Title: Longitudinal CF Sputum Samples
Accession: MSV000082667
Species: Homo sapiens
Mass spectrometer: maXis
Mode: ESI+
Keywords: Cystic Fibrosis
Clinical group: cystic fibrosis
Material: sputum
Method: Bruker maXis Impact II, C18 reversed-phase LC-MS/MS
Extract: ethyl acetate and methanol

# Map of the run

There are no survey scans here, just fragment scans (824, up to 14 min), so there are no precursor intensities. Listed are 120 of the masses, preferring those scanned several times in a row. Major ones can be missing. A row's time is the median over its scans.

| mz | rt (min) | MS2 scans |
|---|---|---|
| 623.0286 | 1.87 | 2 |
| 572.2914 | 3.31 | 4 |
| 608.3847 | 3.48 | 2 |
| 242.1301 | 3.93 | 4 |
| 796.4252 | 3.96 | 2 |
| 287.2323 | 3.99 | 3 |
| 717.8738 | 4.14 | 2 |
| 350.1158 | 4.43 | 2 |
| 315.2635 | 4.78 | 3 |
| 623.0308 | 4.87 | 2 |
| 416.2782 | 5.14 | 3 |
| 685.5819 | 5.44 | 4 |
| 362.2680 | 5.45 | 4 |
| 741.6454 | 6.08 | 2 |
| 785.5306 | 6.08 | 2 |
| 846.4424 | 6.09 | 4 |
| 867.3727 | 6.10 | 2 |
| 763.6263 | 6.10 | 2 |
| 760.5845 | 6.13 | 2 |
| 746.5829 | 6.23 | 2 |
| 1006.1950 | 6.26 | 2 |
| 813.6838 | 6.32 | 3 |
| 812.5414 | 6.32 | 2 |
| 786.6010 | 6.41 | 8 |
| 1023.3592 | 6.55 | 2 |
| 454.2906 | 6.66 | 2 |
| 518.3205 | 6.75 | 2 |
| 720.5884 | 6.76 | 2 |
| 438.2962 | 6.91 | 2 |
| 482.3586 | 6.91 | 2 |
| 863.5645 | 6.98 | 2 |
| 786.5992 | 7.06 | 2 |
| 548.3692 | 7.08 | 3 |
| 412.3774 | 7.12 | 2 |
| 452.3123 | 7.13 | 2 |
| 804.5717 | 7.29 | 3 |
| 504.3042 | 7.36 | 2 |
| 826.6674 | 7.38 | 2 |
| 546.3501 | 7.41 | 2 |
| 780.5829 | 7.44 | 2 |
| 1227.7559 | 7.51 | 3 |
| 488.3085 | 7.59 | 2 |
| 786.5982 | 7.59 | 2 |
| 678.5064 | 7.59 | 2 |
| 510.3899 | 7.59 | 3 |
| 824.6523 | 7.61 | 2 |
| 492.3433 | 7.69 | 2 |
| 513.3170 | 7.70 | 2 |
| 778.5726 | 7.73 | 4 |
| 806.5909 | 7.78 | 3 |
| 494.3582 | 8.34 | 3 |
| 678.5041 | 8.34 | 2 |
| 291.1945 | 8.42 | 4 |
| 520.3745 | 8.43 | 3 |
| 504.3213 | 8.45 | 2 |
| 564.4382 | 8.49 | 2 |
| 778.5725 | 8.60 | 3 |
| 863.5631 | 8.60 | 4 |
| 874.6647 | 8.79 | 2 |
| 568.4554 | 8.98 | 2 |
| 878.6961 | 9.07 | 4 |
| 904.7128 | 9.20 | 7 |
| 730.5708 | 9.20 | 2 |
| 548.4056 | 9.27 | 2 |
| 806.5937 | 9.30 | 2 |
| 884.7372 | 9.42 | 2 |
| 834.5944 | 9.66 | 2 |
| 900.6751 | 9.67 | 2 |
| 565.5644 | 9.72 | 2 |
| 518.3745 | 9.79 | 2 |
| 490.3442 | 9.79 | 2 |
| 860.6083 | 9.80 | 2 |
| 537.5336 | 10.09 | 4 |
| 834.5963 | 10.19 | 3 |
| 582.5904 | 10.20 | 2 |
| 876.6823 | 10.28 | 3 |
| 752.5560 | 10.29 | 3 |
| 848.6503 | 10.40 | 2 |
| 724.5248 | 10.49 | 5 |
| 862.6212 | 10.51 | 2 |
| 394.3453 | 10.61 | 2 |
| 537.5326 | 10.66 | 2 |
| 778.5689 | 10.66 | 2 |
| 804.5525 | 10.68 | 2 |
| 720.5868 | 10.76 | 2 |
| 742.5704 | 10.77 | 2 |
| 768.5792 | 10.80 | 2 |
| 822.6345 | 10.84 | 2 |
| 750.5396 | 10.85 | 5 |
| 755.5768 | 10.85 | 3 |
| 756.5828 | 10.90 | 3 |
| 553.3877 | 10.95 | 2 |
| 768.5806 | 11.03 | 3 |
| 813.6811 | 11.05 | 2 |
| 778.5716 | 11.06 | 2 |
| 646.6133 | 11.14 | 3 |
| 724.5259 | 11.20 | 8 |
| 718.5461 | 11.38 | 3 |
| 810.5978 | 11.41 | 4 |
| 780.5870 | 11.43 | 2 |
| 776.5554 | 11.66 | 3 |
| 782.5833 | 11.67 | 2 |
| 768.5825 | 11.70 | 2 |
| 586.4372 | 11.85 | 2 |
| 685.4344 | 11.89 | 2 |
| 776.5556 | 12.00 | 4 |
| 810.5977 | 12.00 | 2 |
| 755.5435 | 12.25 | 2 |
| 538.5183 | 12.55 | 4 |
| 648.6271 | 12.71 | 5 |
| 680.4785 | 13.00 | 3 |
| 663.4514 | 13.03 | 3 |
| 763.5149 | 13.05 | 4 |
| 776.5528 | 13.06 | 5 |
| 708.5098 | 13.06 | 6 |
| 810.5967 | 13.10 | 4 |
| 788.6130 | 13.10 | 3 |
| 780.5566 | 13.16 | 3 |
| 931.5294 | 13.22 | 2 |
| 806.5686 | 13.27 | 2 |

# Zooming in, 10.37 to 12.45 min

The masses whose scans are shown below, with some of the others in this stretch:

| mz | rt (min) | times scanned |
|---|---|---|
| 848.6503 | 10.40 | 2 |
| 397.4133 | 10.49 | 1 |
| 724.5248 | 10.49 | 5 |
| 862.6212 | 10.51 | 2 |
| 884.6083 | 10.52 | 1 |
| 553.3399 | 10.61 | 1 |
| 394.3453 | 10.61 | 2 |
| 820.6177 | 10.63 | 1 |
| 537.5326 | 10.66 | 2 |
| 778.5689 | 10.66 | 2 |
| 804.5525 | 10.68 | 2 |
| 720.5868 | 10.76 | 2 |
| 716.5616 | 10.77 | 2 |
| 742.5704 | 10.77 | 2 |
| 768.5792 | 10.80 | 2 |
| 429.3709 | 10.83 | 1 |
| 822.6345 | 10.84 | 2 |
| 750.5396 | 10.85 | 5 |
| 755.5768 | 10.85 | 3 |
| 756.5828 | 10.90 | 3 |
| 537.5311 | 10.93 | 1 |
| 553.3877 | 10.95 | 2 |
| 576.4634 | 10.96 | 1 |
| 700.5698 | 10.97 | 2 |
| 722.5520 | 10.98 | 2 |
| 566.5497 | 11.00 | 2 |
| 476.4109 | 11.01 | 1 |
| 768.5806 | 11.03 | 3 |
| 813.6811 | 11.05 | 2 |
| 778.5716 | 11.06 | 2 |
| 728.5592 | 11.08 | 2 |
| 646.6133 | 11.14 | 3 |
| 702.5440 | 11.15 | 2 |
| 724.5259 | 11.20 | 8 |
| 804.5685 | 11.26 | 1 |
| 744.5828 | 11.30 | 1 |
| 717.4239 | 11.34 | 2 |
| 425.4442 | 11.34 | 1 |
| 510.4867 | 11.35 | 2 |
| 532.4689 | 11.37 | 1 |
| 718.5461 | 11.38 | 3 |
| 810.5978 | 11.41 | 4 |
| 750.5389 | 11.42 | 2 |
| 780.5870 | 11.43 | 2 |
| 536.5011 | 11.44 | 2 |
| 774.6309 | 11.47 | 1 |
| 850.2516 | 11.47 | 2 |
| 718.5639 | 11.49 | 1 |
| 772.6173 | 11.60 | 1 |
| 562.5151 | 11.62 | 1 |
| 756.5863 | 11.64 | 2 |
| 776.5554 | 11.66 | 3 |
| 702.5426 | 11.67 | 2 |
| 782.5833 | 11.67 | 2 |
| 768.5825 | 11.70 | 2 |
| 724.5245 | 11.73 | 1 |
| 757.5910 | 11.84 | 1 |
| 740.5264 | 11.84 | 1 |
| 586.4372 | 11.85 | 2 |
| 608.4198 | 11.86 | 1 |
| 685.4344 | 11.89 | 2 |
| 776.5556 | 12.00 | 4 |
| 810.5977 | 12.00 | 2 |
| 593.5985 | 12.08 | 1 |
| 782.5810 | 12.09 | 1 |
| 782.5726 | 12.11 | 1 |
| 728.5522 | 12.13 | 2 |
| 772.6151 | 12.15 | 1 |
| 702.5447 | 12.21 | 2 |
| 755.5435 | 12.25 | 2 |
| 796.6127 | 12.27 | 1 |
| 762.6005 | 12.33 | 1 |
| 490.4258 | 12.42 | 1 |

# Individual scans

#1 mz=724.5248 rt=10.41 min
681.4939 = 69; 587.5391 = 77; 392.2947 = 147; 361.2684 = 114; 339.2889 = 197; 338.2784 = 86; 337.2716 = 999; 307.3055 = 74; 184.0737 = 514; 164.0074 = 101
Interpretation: Tentative composition C41H75NO7P+. This scan alone may not settle the call.

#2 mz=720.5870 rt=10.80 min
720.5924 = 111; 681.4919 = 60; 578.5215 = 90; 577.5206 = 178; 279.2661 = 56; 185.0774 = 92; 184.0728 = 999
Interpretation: Lipid: PC O-32:0 (C40H82NO7P, [M+H]+). Sum composition; the individual chains are not resolved.
Annotated peaks: 577.5206: C37H69O4+; 720.5924: C40H83NO7P+ (precursor)

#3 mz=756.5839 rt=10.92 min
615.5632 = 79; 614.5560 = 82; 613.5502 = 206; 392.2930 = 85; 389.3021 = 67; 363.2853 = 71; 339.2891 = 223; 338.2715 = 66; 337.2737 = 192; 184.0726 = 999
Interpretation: The ion is best explained as C43H83NO7P+.
Annotated peaks: 337.2737: C21H37O3+; 339.2891: C21H39O3+

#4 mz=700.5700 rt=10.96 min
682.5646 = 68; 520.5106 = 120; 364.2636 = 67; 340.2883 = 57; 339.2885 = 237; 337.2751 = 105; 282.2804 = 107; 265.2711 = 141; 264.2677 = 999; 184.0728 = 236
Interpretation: The fragments point to hexosylceramide: HexCer 18:1;O2/16:0, C40H77NO8, [M+H]+. Double-bond positions are not determined.
Annotated peaks: 264.2677: C18H34N+; 282.2804: C18H36NO+; 337.2751: C21H37O3+; 339.2885: C21H39O3+; 364.2636: C25H34NO+; 520.5106: C34H66NO2+; 682.5646: C40H76NO7+

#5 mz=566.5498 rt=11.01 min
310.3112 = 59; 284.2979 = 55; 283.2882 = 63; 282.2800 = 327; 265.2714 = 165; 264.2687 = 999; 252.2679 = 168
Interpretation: [M+H]+ of Cer 18:1;O2/18:0, C36H71NO3 (rule-based lipid annotation).
Annotated peaks: 252.2679: C17H34N+; 264.2687: C18H34N+; 282.2800: C18H36NO+; 310.3112: C20H40NO+

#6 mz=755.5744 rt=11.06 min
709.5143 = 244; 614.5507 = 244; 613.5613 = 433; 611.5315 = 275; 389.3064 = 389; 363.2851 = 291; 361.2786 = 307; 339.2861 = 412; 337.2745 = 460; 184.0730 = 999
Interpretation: Tentative composition C43H81NO7P+. The selected precursor is its M+1 isotope peak.

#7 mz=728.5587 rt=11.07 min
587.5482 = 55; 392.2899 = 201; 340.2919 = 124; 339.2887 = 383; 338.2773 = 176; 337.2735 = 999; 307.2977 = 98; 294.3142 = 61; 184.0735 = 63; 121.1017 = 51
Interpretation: Composition C41H79NO7P+; not identified further.
Annotated peaks: 121.1017: C9H13+; 294.3142: C20H40N+; 337.2735: C21H37O3+; 339.2887: C21H39O3+

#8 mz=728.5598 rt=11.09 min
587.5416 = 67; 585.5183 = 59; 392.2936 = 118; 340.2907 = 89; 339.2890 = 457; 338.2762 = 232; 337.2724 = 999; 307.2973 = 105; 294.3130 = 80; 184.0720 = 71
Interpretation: Composition C41H79NO7P+; not identified further. Likely class: Glycerophospholipids.
Annotated peaks: 337.2724: C21H37O3+; 339.2890: C21H39O3+; 587.5416: C39H71O3+

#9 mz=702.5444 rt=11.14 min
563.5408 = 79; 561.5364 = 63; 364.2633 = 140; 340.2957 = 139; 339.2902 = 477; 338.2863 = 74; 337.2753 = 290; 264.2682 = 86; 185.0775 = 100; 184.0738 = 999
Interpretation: Composition C39H77NO7P+; not identified further.
Annotated peaks: 264.2682: C18H34N+; 337.2753: C21H37O3+; 339.2902: C21H39O3+; 364.2633: C25H34NO+; 561.5364: C34H74O3P+; 563.5408: C37H71O3+

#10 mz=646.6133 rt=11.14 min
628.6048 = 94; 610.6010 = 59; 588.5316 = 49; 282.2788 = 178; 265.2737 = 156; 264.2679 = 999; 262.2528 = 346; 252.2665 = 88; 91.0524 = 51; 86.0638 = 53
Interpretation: Fragments are those of a ceramide. Mass fits Cer 42:3;O2, C42H79NO3, as [M+H]+.
Annotated peaks: 262.2528: C18H32N+; 264.2679: C18H34N+; 282.2788: C18H36NO+; 628.6048: C42H78NO2+

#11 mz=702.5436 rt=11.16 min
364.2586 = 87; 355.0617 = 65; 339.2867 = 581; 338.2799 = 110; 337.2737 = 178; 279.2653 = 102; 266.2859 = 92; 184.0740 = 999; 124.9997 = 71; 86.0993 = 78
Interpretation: Composition C39H77NO7P+; not identified further.
Annotated peaks: 124.9997: C2H6O4P+; 337.2737: C21H37O3+

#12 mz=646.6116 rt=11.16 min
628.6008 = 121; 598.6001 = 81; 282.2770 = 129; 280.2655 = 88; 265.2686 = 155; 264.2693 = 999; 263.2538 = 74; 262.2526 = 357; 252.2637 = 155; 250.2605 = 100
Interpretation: Level 3: Cer 42:3;O2 | C42H79NO3 | [M+H]+. Only the total of carbons and double bonds is known.
Annotated peaks: 262.2526: C18H32N+; 264.2693: C18H34N+; 628.6008: C42H78NO2+

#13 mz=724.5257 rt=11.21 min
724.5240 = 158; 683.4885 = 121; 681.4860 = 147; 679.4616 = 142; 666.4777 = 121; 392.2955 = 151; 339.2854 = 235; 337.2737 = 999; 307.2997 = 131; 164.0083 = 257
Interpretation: Composition C41H75NO7P+; not identified further. Likely class: Glycerophospholipids.
Annotated peaks: 307.2997: C21H39O+; 337.2737: C21H37O3+; 392.2955: C27H38NO+; 681.4860: C39H70O7P+; 683.4885: C38H70NO7P+•; 724.5240: C41H75NO7P+ (precursor)

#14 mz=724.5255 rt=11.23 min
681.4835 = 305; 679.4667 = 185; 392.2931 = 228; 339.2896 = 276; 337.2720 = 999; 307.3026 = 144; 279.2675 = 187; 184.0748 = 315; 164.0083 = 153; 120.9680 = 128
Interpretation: Composition C41H75NO7P+; not identified further.
Annotated peaks: 120.9680: C2H2O4P+; 279.2675: C19H35O+; 337.2720: C21H37O3+; 339.2896: C21H39O3+; 679.4667: C39H68O7P+; 681.4835: C39H70O7P+

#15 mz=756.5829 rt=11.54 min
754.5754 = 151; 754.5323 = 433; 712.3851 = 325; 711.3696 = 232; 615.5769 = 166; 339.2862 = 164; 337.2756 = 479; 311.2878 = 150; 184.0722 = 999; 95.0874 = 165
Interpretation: No annotation.

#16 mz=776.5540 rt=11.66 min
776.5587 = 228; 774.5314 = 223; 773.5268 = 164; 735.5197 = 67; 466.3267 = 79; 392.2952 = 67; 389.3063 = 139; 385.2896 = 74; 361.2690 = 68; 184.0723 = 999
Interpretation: Tentative composition C45H79NO7P+. This scan alone may not settle the call.
Annotated peaks: 385.2896: C29H37+; 389.3063: C25H41O3+; 392.2952: C27H38NO+; 776.5587: C45H79NO7P+ (precursor)

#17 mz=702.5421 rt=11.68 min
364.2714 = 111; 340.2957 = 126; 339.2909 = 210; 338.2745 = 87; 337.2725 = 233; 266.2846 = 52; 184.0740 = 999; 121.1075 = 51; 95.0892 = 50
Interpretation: Composition C39H77NO7P+; not identified further.
Annotated peaks: 266.2846: C18H36N+; 337.2725: C21H37O3+; 339.2909: C21H39O3+

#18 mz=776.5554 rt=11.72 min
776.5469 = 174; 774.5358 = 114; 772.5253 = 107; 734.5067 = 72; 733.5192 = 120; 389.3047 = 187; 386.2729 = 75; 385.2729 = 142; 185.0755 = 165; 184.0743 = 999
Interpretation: Tentative composition C45H79NO7P+. Likely class: Glycerophospholipids.
Annotated peaks: 389.3047: C25H41O3+; 733.5192: C43H74O7P+

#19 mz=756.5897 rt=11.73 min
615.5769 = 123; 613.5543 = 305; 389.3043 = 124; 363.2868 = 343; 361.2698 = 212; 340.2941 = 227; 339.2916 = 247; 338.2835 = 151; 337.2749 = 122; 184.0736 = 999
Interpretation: The ion is best explained as C43H83NO7P+.
Annotated peaks: 337.2749: C21H37O3+; 339.2916: C24H37N+•; 389.3043: C25H41O3+; 613.5543: C41H73O3+

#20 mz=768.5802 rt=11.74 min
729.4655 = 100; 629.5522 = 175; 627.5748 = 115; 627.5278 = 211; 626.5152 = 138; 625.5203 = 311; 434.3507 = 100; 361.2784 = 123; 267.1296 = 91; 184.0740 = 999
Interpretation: Tentative composition C44H81NO7P+. The selected precursor is its M+2 isotope peak.

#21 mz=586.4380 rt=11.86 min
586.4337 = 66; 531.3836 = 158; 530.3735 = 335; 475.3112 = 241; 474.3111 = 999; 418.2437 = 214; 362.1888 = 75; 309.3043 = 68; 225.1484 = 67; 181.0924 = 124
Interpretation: C36H61NO3P+; most likely C36H60NO3P as [M+H]+. No structure assigned. Likely class: Benzene and substituted derivatives. This scan alone may not settle the call.
Annotated peaks: 362.1888: C20H29NO3P+; 474.3111: C28H45NO3P+; 530.3735: C32H53NO3P+; 531.3836: C32H54NO3P+•; 586.4337: C36H61NO3P+ (precursor)

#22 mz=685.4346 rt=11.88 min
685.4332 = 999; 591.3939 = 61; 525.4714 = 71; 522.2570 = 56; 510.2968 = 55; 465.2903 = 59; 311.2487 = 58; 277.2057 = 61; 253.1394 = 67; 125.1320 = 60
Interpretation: Tentative composition C42H63NaO4P+. This ion alone may not settle the call.

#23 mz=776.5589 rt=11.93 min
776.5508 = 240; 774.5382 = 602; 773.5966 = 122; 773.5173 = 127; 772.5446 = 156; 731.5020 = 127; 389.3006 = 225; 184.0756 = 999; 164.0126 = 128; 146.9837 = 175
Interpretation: Tentative composition C45H79NO7P+. Likely class: Glycerophospholipids. This scan alone may not settle the call.
Annotated peaks: 146.9837: C4H4O4P+; 731.5020: C43H72O7P+; 776.5508: C45H79NO7P+ (precursor)

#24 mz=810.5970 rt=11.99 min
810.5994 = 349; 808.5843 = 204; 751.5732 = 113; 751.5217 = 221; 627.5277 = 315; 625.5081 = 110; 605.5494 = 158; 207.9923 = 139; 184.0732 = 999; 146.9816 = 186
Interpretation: Likely the lipid PC 38:4 (C46H84NO8P, [M+H]+).
Annotated peaks: 207.9923: C9H5O4P+•; 605.5494: C39H73O4+; 625.5081: C40H67NO4+•; 810.5994: C46H85NO8P+ (precursor)

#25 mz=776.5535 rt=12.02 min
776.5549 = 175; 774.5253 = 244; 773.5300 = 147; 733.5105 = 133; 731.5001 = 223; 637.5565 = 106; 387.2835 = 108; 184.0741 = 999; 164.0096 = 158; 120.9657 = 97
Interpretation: Tentative composition C45H79NO7P+. This scan alone may not settle the call.
Annotated peaks: 637.5565: C43H73O3+; 731.5001: C43H72O7P+; 776.5549: C45H79NO7P+ (precursor)

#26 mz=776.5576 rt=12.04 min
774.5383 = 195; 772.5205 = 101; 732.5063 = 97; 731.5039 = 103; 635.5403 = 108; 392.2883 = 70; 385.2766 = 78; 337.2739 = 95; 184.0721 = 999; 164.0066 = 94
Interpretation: Tentative composition C45H79NO7P+.
Annotated peaks: 337.2739: C21H37O3+; 635.5403: C43H71O3+; 731.5039: C43H72O7P+

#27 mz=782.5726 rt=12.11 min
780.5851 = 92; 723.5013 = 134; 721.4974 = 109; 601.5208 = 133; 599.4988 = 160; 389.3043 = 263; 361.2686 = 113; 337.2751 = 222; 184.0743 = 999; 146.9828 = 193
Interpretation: Precursor loses C3H9N to 723.5013.

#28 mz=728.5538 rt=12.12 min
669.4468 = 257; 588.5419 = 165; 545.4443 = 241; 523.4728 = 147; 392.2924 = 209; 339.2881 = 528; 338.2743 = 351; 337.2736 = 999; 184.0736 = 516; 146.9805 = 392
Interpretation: Tentative composition C41H79NO7P+. Likely class: Glycerophospholipids. This scan alone may not settle the call.
Annotated peaks: 337.2736: C21H37O3+; 339.2881: C21H39O3+; 392.2924: C20H43NO4P+; 523.4728: C33H63O4+; 545.4443: C34H59NO4+•

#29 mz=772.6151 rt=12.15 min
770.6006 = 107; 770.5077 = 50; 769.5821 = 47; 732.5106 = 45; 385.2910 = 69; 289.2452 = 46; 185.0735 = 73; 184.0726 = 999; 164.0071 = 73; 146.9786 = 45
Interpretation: A weak lead: PC O-36:2, C44H86NO7P, [M+H]+.
Annotated peaks: 385.2910: C29H37+

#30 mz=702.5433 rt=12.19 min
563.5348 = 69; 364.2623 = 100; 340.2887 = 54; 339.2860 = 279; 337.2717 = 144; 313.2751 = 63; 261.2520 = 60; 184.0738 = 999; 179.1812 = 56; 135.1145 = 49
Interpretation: Composition C39H77NO7P+; not identified further. This scan alone may not settle the call.
Annotated peaks: 313.2751: C19H37O3+

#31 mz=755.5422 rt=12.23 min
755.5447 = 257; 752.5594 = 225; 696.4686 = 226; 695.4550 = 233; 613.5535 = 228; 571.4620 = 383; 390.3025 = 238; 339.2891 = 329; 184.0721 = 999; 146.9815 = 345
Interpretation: Precursor loses C3H9N to 696.4686.

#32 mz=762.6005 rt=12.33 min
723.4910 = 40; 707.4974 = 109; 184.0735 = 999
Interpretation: Likely the lipid PC 34:0 (C42H84NO8P, [M+H]+).

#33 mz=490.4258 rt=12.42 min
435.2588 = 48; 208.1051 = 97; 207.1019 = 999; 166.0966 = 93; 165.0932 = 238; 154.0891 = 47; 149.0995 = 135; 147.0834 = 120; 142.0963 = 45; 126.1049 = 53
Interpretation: [M+NH4]+ of C31H52O3; a weak lead is alpha-TOCHOPHERYL ACETATE, CC(=O)Oc1c(C)c(C)c2c(c1C)CCC(C)(CCCC(C)CCCC(C)CCCC(C)C)O2 or something close to it. This scan alone may not settle the call.
Ranked candidates for C31H52O3 [M+NH4]+: alpha-TOCHOPHERYL ACETATE, CC(=O)Oc1c(C)c(C)c2c(c1C)CCC(C)(CCCC(C)CCCC(C)CCCC(C)C)O2, p=24%; C=C(CCCC(C)CCCC(C)CCCC(C)C)CCc1c(C)c(OC(C)=O)c(C)c(C)c1O, p=11%; CCCCCCCCCCCCCCCCC1(C)CCc2c(C)c(OC(C)=O)c(C)c(C)c2O1, p=8%; CC(=O)Oc1c(C)c(C)c2c(c1C)CCC(C)(CCCCC(C)CCCC(C)CCC(C)C)O2, p=7%; none of these, p=50%
Annotated peaks: 207.1019: C12H15O3+

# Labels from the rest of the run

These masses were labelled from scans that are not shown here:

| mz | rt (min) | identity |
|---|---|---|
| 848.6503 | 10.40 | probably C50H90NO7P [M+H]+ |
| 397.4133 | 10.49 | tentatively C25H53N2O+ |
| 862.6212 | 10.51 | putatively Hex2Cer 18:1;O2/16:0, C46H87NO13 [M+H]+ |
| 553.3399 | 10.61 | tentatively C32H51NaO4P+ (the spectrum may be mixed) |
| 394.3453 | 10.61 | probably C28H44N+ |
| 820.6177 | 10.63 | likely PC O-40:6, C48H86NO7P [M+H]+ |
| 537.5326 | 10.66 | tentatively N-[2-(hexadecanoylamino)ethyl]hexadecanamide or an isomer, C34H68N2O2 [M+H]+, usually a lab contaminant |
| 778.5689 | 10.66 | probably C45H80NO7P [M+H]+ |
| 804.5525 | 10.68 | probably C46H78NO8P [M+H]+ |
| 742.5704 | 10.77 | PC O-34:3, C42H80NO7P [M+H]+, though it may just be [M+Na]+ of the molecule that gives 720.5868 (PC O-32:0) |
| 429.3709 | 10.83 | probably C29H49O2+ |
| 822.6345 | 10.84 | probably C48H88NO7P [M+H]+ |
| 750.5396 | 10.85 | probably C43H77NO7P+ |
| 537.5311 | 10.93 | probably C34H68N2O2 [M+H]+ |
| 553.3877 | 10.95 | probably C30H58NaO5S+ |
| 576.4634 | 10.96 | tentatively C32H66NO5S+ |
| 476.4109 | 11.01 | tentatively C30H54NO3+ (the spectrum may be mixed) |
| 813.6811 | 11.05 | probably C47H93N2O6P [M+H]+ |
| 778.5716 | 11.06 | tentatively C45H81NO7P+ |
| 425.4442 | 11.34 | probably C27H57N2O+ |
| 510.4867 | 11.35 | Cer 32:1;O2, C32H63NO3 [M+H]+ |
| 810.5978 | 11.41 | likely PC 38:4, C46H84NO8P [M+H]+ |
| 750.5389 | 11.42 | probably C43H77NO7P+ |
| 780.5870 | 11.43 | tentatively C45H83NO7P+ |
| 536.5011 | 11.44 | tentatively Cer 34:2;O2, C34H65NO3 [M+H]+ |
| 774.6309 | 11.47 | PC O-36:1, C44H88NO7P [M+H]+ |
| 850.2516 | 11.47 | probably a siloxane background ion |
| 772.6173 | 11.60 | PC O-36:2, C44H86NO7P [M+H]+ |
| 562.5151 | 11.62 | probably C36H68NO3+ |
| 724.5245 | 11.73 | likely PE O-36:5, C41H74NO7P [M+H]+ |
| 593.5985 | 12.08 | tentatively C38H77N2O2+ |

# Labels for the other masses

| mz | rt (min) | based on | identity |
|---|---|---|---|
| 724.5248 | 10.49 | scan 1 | tentatively C41H75NO7P+ |
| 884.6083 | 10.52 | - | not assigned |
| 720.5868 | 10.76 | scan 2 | PC O-32:0, C40H82NO7P [M+H]+ |
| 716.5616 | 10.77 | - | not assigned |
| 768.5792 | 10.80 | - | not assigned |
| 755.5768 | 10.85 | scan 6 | perhaps an isotope peak of C43H81NO7P+ |
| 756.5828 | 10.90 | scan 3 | C43H83NO7P+ |
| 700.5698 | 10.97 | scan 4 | HexCer 18:1;O2/16:0, C40H77NO8 [M+H]+ |
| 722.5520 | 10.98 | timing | probably [M+Na]+ of the molecule that gives 700.5698 (HexCer 18:1;O2/16:0) |
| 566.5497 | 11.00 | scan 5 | Cer 18:1;O2/18:0, C36H71NO3 [M+H]+ |
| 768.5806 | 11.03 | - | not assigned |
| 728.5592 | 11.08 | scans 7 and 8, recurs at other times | C41H79NO7P+ (perhaps background, or a peak's tail) |
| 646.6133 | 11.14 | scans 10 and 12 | Cer 42:3;O2, C42H79NO3 [M+H]+ |
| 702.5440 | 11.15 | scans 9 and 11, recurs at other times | C39H77NO7P+ (perhaps background, or a peak's tail) |
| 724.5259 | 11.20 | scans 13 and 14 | C41H75NO7P+ |
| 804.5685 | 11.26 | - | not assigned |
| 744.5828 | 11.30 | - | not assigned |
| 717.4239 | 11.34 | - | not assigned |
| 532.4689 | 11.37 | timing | probably [M+Na]+ of the molecule that gives 510.4867 (Cer 32:1;O2) |
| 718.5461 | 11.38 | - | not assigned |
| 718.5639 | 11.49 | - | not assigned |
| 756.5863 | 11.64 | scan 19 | C43H83NO7P+ |
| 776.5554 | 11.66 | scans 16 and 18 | tentatively C45H79NO7P+ |
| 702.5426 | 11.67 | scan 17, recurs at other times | C39H77NO7P+ (perhaps background, or a peak's tail) |
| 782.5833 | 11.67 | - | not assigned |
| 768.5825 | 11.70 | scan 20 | perhaps an isotope peak of C44H81NO7P+ |
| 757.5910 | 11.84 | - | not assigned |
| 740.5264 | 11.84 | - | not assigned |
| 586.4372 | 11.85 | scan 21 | probably C36H60NO3P [M+H]+ |
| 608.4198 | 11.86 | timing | probably [M+Na]+ of the molecule that gives 586.4372 (C36H60NO3P) |
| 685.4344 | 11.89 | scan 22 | tentatively C42H63NaO4P+ |
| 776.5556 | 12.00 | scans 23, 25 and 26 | tentatively C45H79NO7P+ |
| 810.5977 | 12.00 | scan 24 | likely PC 38:4, C46H84NO8P [M+H]+ |
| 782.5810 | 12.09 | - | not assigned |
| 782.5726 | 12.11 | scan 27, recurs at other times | not assigned (perhaps background, or a peak's tail) |
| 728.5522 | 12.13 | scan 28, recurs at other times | tentatively C41H79NO7P+ (perhaps background, or a peak's tail) |
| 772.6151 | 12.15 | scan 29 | tentatively PC O-36:2, C44H86NO7P [M+H]+ |
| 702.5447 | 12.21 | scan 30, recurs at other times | probably C39H77NO7P+ (perhaps background, or a peak's tail) |
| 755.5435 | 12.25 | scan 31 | not assigned |
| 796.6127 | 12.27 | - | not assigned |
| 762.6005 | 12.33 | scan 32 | likely PC 34:0, C42H84NO8P [M+H]+ |
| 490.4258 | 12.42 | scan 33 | tentatively alpha-TOCHOPHERYL ACETATE or an isomer, C31H52O3 [M+NH4]+ |

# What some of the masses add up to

- At 10.97 min, 2 masses probably come from one molecule, HexCer 18:1;O2/16:0 (C40H77NO8): 700.5698 [M+H]+ and 722.5520 [M+Na]+.
- At 11.35 min, 2 masses probably come from one molecule, Cer 32:1;O2 (C32H63NO3): 510.4867 [M+H]+ and 532.4689 [M+Na]+.
- At 11.85 min, 2 masses probably come from one molecule, C36H60NO3P: 586.4372 [M+H]+ and 608.4198 [M+Na]+.